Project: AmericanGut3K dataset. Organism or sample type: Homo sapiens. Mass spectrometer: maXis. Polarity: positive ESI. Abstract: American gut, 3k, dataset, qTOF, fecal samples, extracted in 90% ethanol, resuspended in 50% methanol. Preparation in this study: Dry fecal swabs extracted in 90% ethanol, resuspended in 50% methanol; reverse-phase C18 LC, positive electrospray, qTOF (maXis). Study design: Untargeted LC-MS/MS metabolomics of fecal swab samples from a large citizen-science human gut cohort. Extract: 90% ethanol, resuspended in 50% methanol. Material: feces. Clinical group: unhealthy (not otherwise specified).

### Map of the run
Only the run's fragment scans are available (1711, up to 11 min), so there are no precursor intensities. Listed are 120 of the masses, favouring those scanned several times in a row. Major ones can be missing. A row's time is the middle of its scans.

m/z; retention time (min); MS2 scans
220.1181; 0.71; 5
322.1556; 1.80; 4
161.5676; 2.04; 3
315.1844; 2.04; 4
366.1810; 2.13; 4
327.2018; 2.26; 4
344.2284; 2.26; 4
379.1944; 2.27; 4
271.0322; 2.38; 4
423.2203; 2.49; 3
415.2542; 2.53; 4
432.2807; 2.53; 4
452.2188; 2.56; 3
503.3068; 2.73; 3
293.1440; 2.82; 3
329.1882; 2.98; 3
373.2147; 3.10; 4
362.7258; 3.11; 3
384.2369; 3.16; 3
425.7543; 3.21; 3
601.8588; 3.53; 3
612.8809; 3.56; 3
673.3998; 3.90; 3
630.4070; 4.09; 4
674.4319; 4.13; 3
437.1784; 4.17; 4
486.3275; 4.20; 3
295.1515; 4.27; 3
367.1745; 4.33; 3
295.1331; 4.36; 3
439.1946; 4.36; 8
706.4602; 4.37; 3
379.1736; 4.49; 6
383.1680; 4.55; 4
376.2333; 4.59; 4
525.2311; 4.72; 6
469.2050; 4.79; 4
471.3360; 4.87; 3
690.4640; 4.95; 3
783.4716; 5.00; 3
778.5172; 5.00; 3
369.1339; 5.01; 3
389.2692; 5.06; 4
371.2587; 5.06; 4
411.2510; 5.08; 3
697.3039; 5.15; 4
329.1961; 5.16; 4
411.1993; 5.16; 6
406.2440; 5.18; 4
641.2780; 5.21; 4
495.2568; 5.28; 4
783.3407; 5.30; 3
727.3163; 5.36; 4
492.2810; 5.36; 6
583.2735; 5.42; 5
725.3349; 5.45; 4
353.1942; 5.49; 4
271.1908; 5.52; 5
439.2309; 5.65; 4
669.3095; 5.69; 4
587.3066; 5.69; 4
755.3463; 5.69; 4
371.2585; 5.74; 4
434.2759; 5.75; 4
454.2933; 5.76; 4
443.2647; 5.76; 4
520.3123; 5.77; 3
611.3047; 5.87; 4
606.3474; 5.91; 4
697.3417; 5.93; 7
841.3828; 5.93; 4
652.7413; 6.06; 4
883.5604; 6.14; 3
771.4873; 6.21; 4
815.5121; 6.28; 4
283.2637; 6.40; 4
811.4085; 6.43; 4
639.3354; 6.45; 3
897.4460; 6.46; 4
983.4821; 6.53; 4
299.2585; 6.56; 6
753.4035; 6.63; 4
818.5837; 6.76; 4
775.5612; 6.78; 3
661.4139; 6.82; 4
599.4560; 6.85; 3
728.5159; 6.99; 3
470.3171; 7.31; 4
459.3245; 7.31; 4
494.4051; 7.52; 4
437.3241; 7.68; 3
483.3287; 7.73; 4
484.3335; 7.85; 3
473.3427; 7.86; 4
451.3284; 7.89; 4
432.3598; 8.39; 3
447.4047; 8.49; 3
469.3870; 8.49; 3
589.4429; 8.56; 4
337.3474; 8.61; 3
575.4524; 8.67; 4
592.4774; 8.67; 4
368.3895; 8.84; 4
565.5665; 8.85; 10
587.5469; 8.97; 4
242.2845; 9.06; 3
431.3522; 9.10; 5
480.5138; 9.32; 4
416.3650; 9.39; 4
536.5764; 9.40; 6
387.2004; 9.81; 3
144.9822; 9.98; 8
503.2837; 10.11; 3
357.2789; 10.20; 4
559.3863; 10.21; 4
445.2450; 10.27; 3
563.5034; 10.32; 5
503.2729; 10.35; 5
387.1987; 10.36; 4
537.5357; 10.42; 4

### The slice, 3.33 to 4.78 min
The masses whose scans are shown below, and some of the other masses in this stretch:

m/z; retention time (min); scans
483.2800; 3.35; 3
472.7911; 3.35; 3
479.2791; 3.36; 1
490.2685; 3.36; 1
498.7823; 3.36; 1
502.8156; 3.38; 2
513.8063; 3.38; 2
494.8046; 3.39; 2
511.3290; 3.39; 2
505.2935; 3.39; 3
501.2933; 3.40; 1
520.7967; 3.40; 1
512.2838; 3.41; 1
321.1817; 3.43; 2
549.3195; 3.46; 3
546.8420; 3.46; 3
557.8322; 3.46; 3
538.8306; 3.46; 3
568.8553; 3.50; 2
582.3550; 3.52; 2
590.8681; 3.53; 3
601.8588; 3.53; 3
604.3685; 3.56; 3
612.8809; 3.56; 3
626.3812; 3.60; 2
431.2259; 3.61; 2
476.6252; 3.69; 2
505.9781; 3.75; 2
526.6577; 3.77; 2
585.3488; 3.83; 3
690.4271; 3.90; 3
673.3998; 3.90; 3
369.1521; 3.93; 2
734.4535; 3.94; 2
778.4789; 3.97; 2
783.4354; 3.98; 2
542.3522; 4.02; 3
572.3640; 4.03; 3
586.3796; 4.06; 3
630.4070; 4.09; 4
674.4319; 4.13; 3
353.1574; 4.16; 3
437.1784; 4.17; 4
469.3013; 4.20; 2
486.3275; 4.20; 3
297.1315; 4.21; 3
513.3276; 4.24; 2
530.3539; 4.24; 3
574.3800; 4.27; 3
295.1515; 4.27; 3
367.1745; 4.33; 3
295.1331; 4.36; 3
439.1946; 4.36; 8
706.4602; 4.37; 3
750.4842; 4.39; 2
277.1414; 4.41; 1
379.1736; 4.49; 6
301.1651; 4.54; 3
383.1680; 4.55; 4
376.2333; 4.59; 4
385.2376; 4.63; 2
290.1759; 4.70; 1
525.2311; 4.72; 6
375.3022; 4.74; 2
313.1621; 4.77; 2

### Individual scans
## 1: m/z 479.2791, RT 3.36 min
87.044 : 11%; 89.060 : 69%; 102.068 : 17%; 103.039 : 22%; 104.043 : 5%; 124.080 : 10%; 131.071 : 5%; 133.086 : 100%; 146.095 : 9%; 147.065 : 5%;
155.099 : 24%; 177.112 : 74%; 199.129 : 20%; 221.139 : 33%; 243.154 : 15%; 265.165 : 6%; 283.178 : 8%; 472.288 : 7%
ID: Small ions: 103.039 C4H7O3+, 89.060 C4H9O2+, 87.044 C4H7O2+. No confident formula. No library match.

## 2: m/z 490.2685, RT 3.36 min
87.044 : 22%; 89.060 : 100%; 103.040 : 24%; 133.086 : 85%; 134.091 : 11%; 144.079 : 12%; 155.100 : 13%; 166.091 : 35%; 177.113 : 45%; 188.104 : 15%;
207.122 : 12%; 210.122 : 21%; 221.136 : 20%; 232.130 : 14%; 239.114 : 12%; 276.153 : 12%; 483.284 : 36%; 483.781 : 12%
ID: Small ions: 103.040 C4H7O3+, 89.060 C4H9O2+, 87.044 C4H7O2+. No confident formula. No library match.

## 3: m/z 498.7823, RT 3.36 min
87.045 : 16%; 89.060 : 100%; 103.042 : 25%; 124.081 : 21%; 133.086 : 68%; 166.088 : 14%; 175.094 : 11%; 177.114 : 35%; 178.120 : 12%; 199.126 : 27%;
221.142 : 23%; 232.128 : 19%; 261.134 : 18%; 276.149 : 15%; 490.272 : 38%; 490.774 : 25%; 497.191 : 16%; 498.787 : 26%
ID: Small ions: 89.060 C4H9O2+, 87.045 C4H7O2+. No confident formula. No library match.

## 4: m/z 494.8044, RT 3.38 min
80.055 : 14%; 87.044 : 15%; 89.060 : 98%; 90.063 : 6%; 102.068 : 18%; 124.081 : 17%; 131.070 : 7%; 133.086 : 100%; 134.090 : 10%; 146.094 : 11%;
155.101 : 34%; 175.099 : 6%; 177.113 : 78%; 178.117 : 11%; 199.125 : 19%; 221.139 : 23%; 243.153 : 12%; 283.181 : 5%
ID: Small ions: 89.060 C4H9O2+, 87.044 C4H7O2+. No confident formula. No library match.

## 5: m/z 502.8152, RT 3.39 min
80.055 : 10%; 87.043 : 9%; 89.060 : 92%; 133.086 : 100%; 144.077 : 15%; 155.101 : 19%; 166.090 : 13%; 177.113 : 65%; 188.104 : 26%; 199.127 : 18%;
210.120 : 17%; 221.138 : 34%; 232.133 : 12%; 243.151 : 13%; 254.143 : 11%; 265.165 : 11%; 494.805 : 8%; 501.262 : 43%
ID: Small ions: 89.060 C4H9O2+, 87.043 C4H7O2+. No confident formula. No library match.

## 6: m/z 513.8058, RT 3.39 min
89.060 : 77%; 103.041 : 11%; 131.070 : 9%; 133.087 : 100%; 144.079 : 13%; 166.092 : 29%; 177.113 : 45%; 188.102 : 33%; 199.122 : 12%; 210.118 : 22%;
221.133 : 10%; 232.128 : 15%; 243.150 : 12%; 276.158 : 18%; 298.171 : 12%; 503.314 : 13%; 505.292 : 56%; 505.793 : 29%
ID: Small ions: 89.060 C4H9O2+. No confident formula. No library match.

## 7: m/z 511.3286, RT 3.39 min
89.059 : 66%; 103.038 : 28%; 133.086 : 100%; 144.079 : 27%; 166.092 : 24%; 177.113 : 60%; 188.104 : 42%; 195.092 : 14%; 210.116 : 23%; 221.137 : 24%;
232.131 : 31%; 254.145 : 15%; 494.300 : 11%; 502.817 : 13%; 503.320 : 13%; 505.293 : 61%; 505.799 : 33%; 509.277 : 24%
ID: Ion formula probably C28H47O8+. This scan alone may not settle the call.
Peaks: 103.038 = C4H7O3+

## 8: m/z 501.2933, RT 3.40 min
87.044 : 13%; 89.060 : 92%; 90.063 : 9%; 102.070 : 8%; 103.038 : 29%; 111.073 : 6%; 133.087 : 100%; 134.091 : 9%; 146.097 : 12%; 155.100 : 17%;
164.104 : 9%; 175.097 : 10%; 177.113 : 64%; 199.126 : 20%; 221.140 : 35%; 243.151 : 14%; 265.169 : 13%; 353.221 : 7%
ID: Ion formula probably C22H45O12+. This scan alone may not settle the call.

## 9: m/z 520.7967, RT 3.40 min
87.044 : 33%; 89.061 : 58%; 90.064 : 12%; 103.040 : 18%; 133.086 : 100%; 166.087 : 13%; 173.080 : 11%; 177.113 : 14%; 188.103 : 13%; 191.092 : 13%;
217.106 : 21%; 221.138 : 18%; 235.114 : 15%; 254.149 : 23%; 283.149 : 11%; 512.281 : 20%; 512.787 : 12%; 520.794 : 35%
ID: Small ions: 103.040 C4H7O3+, 87.044 C4H7O2+. No confident formula. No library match.

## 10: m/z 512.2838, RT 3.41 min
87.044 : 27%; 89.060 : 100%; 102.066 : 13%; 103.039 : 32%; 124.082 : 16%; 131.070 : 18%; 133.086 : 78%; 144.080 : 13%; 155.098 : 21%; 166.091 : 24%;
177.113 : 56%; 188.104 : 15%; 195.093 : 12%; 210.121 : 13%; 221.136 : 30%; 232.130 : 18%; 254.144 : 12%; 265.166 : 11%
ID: Small ions: 103.039 C4H7O3+, 89.060 C4H9O2+, 87.044 C4H7O2+. No confident formula. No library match.

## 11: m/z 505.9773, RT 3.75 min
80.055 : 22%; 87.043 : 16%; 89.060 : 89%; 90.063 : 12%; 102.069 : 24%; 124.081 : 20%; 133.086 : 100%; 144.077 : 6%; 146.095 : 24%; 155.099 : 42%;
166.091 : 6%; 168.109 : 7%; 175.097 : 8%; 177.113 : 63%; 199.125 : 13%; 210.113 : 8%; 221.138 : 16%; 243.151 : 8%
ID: Small ions: 89.060 C4H9O2+, 87.043 C4H7O2+. No confident formula. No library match.

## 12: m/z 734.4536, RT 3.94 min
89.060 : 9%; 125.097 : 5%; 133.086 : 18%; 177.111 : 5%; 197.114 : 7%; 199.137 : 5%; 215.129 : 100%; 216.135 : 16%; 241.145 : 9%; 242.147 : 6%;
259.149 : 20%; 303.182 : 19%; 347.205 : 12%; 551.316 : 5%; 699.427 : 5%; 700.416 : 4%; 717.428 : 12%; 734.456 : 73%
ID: Composition C33H68NO16+; not identified further.
Peaks: 734.456 = precursor | 717.428 = C33H65O16+ | 347.205 = C17H31O7+ | 303.182 = C18H25NO3+• | 259.149 = C20H19+ | 215.129 = C14H17NO+• | 89.060 = C4H9O2+

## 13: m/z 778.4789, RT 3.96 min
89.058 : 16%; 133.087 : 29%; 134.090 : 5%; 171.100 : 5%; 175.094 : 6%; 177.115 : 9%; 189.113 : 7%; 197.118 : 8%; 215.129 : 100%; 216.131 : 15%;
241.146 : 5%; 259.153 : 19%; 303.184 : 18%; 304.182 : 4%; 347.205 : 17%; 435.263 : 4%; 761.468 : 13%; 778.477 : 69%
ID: Likely formula C35H68O17 ([M+NH4]+, ion C35H72NO17+).
Peaks: 778.477 = precursor | 347.205 = C17H31O7+ | 303.184 = C18H25NO3+• | 259.153 = C13H23O5+ | 215.129 = C11H19O4+ | 197.118 = C11H17O3+ | 189.113 = C9H17O4+ | 171.100 = C9H15O3+
Structure candidates for C35H68O17 [M+NH4]+, most likely first: O=C(O)CCCCCCCC(=O)OCCOCCOCCOCCOCCOCCOCCOCCOCCOCCOCCOCCOCCO (in silico) (0.22) | something else (0.78)

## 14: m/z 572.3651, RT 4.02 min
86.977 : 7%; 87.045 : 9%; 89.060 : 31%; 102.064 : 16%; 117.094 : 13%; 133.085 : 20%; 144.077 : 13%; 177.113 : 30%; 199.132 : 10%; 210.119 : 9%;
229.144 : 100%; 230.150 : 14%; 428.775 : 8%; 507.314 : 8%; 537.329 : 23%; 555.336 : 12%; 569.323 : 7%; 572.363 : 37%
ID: Likely formula C26H50O12 ([M+NH4]+, ion C26H54NO12+).
Peaks: 572.363 = precursor | 555.336 = C26H51O12+ | 537.329 = C26H49O11+ | 507.314 = C25H47O10+ | 229.144 = C12H21O4+ | 199.132 = C11H19O3+ | 89.060 = C4H9O2+ | 87.045 = C4H7O2+
Structure candidates for C26H50O12 [M+NH4]+, most likely first: O=C(O)CCCCCCCCC(=O)OCCOCCOCCOCCOCCOCCOCCOCCO (in silico) (0.17) | O=C(CCCCCCCCC(=O)OCCOCCOCCOCCO)OCCOCCOCCOCCO (0.04) | something else (0.79)

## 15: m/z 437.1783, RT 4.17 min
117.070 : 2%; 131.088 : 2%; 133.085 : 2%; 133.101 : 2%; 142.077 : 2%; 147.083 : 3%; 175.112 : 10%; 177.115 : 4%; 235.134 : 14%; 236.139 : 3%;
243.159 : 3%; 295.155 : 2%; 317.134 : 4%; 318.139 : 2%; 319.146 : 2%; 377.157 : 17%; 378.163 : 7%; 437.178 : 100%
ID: Likely formula C20H30O9 ([M+Na]+, ion C20H30NaO9+). Class: Carboxylic acids and derivatives.
Peaks: 437.178 = precursor | 377.157 = C18H26NaO7+ | 317.134 = C16H22NaO5+ | 243.159 = C13H23O4+ | 235.134 = C14H19O3+ | 175.112 = C12H15O+ | 142.077 = C11H10+• | 117.070 = C9H9+
Structure candidates for C20H30O9 [M+Na]+, most likely first: C=C(CCOC(C)=O)CC1CC(OC(C)=O)C(OC(C)=O)C(CCOC(C)=O)O1 (0.11) | CC(=O)OC(C)CC(CC(CC1CC2CC(CC(=O)O2)O1)OC(C)=O)OC(C)=O (in silico) (0.09) | CC(=O)OC(C)CC(CC(CC1CC(OC(C)=O)C=CO1)OC(C)=O)OC(C)=O (in silico) (0.05) | C=CC(CC(COC(C)=O)OC(C)=O)OC(C=C)CC(COC(C)=O)OC(C)=O (0.04) | something else (0.71)

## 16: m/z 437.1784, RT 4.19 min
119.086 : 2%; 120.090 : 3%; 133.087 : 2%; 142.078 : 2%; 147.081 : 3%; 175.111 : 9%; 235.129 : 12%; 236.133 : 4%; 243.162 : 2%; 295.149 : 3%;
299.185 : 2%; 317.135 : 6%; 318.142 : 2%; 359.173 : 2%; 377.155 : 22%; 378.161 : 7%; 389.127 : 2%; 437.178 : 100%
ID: Likely formula C20H30O9 ([M+Na]+, ion C20H30NaO9+). Class: Carboxylic acids and derivatives.
Peaks: 437.178 = precursor | 377.155 = C18H26NaO7+ | 317.135 = C16H22NaO5+ | 299.185 = C16H27O5+ | 295.149 = C14H24NaO5+ | 235.129 = C12H20NaO3+ | 175.111 = C12H15O+ | 147.081 = C10H11O+ | 119.086 = C9H11+
Structure candidates for C20H30O9 [M+Na]+, most likely first: C=C(CCOC(C)=O)CC1CC(OC(C)=O)C(OC(C)=O)C(CCOC(C)=O)O1 (0.11) | CC(=O)OC(C)CC(CC(CC1CC2CC(CC(=O)O2)O1)OC(C)=O)OC(C)=O (in silico) (0.09) | CC(=O)OC(C)CC(CC(CC1CC(OC(C)=O)C=CO1)OC(C)=O)OC(C)=O (in silico) (0.05) | C=CC(CC(COC(C)=O)OC(C)=O)OC(C=C)CC(COC(C)=O)OC(C)=O (0.04) | something else (0.71)

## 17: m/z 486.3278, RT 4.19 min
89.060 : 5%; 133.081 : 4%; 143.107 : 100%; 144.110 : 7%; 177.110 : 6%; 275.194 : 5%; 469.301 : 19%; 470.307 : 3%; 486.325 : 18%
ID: Likely formula C22H44O10 ([M+NH4]+, ion C22H48NO10+).
Peaks: 486.325 = precursor | 469.301 = C22H45O10+ | 143.107 = C8H15O2+ | 89.060 = C4H9O2+
Structure candidates for C22H44O10 [M+NH4]+, most likely first: CCCCCC(=O)OCCOCCOCCOCCOCCOCCOCCOCCO (0.45) | something else (0.55)

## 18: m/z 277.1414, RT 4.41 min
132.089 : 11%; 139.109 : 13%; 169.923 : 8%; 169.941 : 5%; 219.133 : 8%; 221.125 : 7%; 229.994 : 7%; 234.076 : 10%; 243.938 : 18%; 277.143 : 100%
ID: Ion formula probably C14H22NaO4+. Another ion of the same compound would help confirm this.

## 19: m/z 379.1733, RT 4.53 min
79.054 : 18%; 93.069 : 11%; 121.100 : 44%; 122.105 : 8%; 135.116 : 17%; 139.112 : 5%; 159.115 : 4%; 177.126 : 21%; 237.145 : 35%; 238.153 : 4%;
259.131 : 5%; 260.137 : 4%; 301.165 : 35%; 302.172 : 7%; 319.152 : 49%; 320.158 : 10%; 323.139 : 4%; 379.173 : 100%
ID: Likely formula C18H28O7 ([M+Na]+, ion C18H28NaO7+). Class: Carboxylic acids and derivatives.
Peaks: 379.173 = precursor | 301.165 = C15H25O6+ | 237.145 = C12H22NaO3+ | 177.126 = C12H17O+ | 139.112 = C9H15O+ | 135.116 = C10H15+ | 121.100 = C9H13+ | 93.069 = C7H9+ | 79.054 = C6H7+

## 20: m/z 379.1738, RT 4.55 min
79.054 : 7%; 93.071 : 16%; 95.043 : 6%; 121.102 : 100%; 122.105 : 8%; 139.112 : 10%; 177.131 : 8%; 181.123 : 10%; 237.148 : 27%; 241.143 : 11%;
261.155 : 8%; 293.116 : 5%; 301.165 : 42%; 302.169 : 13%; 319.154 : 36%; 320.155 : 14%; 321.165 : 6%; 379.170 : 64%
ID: Likely formula C18H28O7 ([M+Na]+, ion C18H28NaO7+). Class: Carboxylic acids and derivatives.
Peaks: 379.170 = precursor | 321.165 = C16H26NaO5+ | 319.154 = C18H23O5+ | 301.165 = C15H25O6+ | 241.143 = C13H21O4+ | 237.148 = C14H21O3+ | 139.112 = C9H15O+ | 121.102 = C9H13+ | 79.054 = C6H7+

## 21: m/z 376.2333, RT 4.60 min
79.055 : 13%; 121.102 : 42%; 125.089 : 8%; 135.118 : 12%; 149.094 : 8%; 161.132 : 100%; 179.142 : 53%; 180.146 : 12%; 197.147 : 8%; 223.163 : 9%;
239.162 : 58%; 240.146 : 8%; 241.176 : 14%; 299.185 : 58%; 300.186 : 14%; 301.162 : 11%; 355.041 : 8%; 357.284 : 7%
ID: Likely formula C18H30O7 ([M+NH4]+, ion C18H34NO7+).
Peaks: 301.162 = C15H25O6+ | 299.185 = C16H27O5+ | 239.162 = C14H23O3+ | 179.142 = C12H19O+ | 161.132 = C12H17+ | 121.102 = C9H13+ | 79.055 = C6H7+

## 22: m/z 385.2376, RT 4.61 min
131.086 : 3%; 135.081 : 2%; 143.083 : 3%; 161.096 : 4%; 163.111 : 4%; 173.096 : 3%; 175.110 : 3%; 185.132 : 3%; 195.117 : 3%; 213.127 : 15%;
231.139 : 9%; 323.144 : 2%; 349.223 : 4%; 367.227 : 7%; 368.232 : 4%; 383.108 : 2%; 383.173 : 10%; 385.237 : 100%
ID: Composition C24H33O4+; not identified further.
Peaks: 385.237 = precursor | 368.232 = C24H32O3+• | 367.227 = C24H31O3+ | 213.127 = C15H17O+ | 195.117 = C15H15+ | 185.132 = C14H17+ | 175.110 = C12H15O+ | 173.096 = C12H13O+ | 163.111 = C11H15O+ | 161.096 = C11H13O+ | 135.081 = C9H11O+ | 131.086 = C10H11+

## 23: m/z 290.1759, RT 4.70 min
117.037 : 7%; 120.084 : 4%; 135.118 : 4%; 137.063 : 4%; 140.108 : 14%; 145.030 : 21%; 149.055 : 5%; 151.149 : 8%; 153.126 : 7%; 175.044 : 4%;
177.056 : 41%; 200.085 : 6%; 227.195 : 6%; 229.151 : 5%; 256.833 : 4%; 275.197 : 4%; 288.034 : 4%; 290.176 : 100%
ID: Ion formula probably C17H24NO3+. This scan alone may not settle the call.

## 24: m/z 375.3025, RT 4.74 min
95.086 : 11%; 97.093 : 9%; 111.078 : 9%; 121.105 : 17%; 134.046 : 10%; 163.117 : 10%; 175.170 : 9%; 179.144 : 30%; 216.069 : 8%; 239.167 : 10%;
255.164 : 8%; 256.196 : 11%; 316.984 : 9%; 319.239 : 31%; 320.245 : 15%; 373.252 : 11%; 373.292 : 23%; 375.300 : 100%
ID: Mass differences fit C4H8 to 319.239. Small ions: 95.086 C7H11+. No confident formula. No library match.

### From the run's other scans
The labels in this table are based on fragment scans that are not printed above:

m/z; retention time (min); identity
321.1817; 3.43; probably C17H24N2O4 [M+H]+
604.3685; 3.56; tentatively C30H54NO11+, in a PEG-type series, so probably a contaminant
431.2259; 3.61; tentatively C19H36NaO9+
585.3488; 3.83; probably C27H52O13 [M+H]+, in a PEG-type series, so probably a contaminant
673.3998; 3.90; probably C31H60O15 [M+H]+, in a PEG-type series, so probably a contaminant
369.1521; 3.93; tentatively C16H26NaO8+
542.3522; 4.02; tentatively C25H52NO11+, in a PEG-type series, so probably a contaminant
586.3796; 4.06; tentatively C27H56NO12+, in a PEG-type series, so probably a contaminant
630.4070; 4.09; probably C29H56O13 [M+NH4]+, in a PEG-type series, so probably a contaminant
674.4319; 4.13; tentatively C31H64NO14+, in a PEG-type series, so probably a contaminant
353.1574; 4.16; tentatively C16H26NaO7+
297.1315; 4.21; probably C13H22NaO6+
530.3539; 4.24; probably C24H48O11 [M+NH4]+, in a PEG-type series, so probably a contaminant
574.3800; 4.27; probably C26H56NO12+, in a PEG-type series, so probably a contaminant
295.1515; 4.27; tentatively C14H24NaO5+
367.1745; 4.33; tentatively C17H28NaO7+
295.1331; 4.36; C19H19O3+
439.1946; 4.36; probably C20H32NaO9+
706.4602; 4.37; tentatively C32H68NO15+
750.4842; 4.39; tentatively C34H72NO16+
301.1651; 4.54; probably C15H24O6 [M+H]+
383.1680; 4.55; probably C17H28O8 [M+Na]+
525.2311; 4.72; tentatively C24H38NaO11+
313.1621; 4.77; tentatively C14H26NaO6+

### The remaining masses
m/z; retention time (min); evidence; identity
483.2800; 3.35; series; probably an ethoxylated polymer, one of a series 44.026 Da apart in neutral mass
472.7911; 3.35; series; probably an ethoxylated polymer, one of a series 44.026 Da apart in neutral mass
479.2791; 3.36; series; probably an ethoxylated polymer, one of a series 44.026 Da apart in neutral mass
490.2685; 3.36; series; probably an ethoxylated polymer, one of a series 44.026 Da apart in neutral mass
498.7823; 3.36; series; probably an ethoxylated polymer, one of a series 44.026 Da apart in neutral mass
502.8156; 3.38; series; probably an ethoxylated polymer, one of a series 44.026 Da apart in neutral mass
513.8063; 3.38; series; probably an ethoxylated polymer, one of a series 44.026 Da apart in neutral mass
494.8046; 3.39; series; probably an ethoxylated polymer, one of a series 44.026 Da apart in neutral mass
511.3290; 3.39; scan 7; tentatively C28H47O8+
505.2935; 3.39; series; probably an ethoxylated polymer, one of a series 44.026 Da apart in neutral mass
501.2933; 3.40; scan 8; tentatively C22H45O12+, in a PEG-type series, so probably a contaminant
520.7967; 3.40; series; probably an ethoxylated polymer, one of a series 44.026 Da apart in neutral mass
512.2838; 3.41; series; probably an ethoxylated polymer, one of a series 44.026 Da apart in neutral mass
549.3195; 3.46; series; probably an ethoxylated polymer, one of a series 44.026 Da apart in neutral mass
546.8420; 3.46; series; probably an ethoxylated polymer, one of a series 44.026 Da apart in neutral mass
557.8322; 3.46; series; probably an ethoxylated polymer, one of a series 44.026 Da apart in neutral mass
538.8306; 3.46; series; probably an ethoxylated polymer, one of a series 44.026 Da apart in neutral mass
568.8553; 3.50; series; probably an ethoxylated polymer, one of a series 44.026 Da apart in neutral mass
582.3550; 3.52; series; probably an ethoxylated polymer, one of a series 44.026 Da apart in neutral mass
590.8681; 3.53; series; probably an ethoxylated polymer, one of a series 44.026 Da apart in neutral mass
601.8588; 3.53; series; probably an ethoxylated polymer, one of a series 44.026 Da apart in neutral mass
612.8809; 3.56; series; probably an ethoxylated polymer, one of a series 44.026 Da apart in neutral mass
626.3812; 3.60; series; probably an ethoxylated polymer, one of a series 44.026 Da apart in neutral mass
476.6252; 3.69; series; probably an ethoxylated polymer, one of a series 44.026 Da apart in neutral mass
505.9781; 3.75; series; probably an ethoxylated polymer, one of a series 44.026 Da apart in neutral mass
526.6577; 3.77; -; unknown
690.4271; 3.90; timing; probably [M+NH4]+ of the molecule that gives 673.3998 (C31H60O15), in a PEG-type series, so probably a contaminant
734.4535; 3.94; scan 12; C33H68NO16+, in a PEG-type series, so probably a contaminant
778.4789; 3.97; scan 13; probably C35H68O17 [M+NH4]+, in a PEG-type series, so probably a contaminant
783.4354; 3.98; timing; probably [M+Na]+ of the molecule that gives 778.4789 (C35H68O17), in a PEG-type series, so probably a contaminant
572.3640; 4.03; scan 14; probably C26H50O12 [M+NH4]+
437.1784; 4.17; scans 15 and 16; probably C20H30O9 [M+Na]+
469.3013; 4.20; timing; probably [M+H]+ of the molecule that gives 486.3275 (C22H44O10), in a PEG-type series, so probably a contaminant
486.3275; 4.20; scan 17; probably C22H44O10 [M+NH4]+, in a PEG-type series, so probably a contaminant
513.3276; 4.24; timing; probably [M+H]+ of the molecule that gives 530.3539 (C24H48O11), in a PEG-type series, so probably a contaminant
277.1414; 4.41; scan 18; tentatively C14H22NaO4+
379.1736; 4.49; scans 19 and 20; probably C18H28O7 [M+Na]+
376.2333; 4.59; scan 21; probably C18H30O7 [M+NH4]+
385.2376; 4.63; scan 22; C24H33O4+
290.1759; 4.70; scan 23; tentatively C17H24NO3+
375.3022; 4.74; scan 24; unknown

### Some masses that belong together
- At 3.90 min, 2 masses probably come from one molecule, C31H60O15, in a PEG-type series, so probably a contaminant: 673.3998 [M+H]+ and 690.4271 [M+NH4]+.
- At 3.97 min, 2 masses probably come from one molecule, C35H68O17, in a PEG-type series, so probably a contaminant: 778.4789 [M+NH4]+ and 783.4354 [M+Na]+.
- At 4.20 min, 2 masses probably come from one molecule, C22H44O10, in a PEG-type series, so probably a contaminant: 486.3275 [M+NH4]+ and 469.3013 [M+H]+.
- At 4.24 min, 2 masses probably come from one molecule, C24H48O11, in a PEG-type series, so probably a contaminant: 530.3539 [M+NH4]+ and 513.3276 [M+H]+.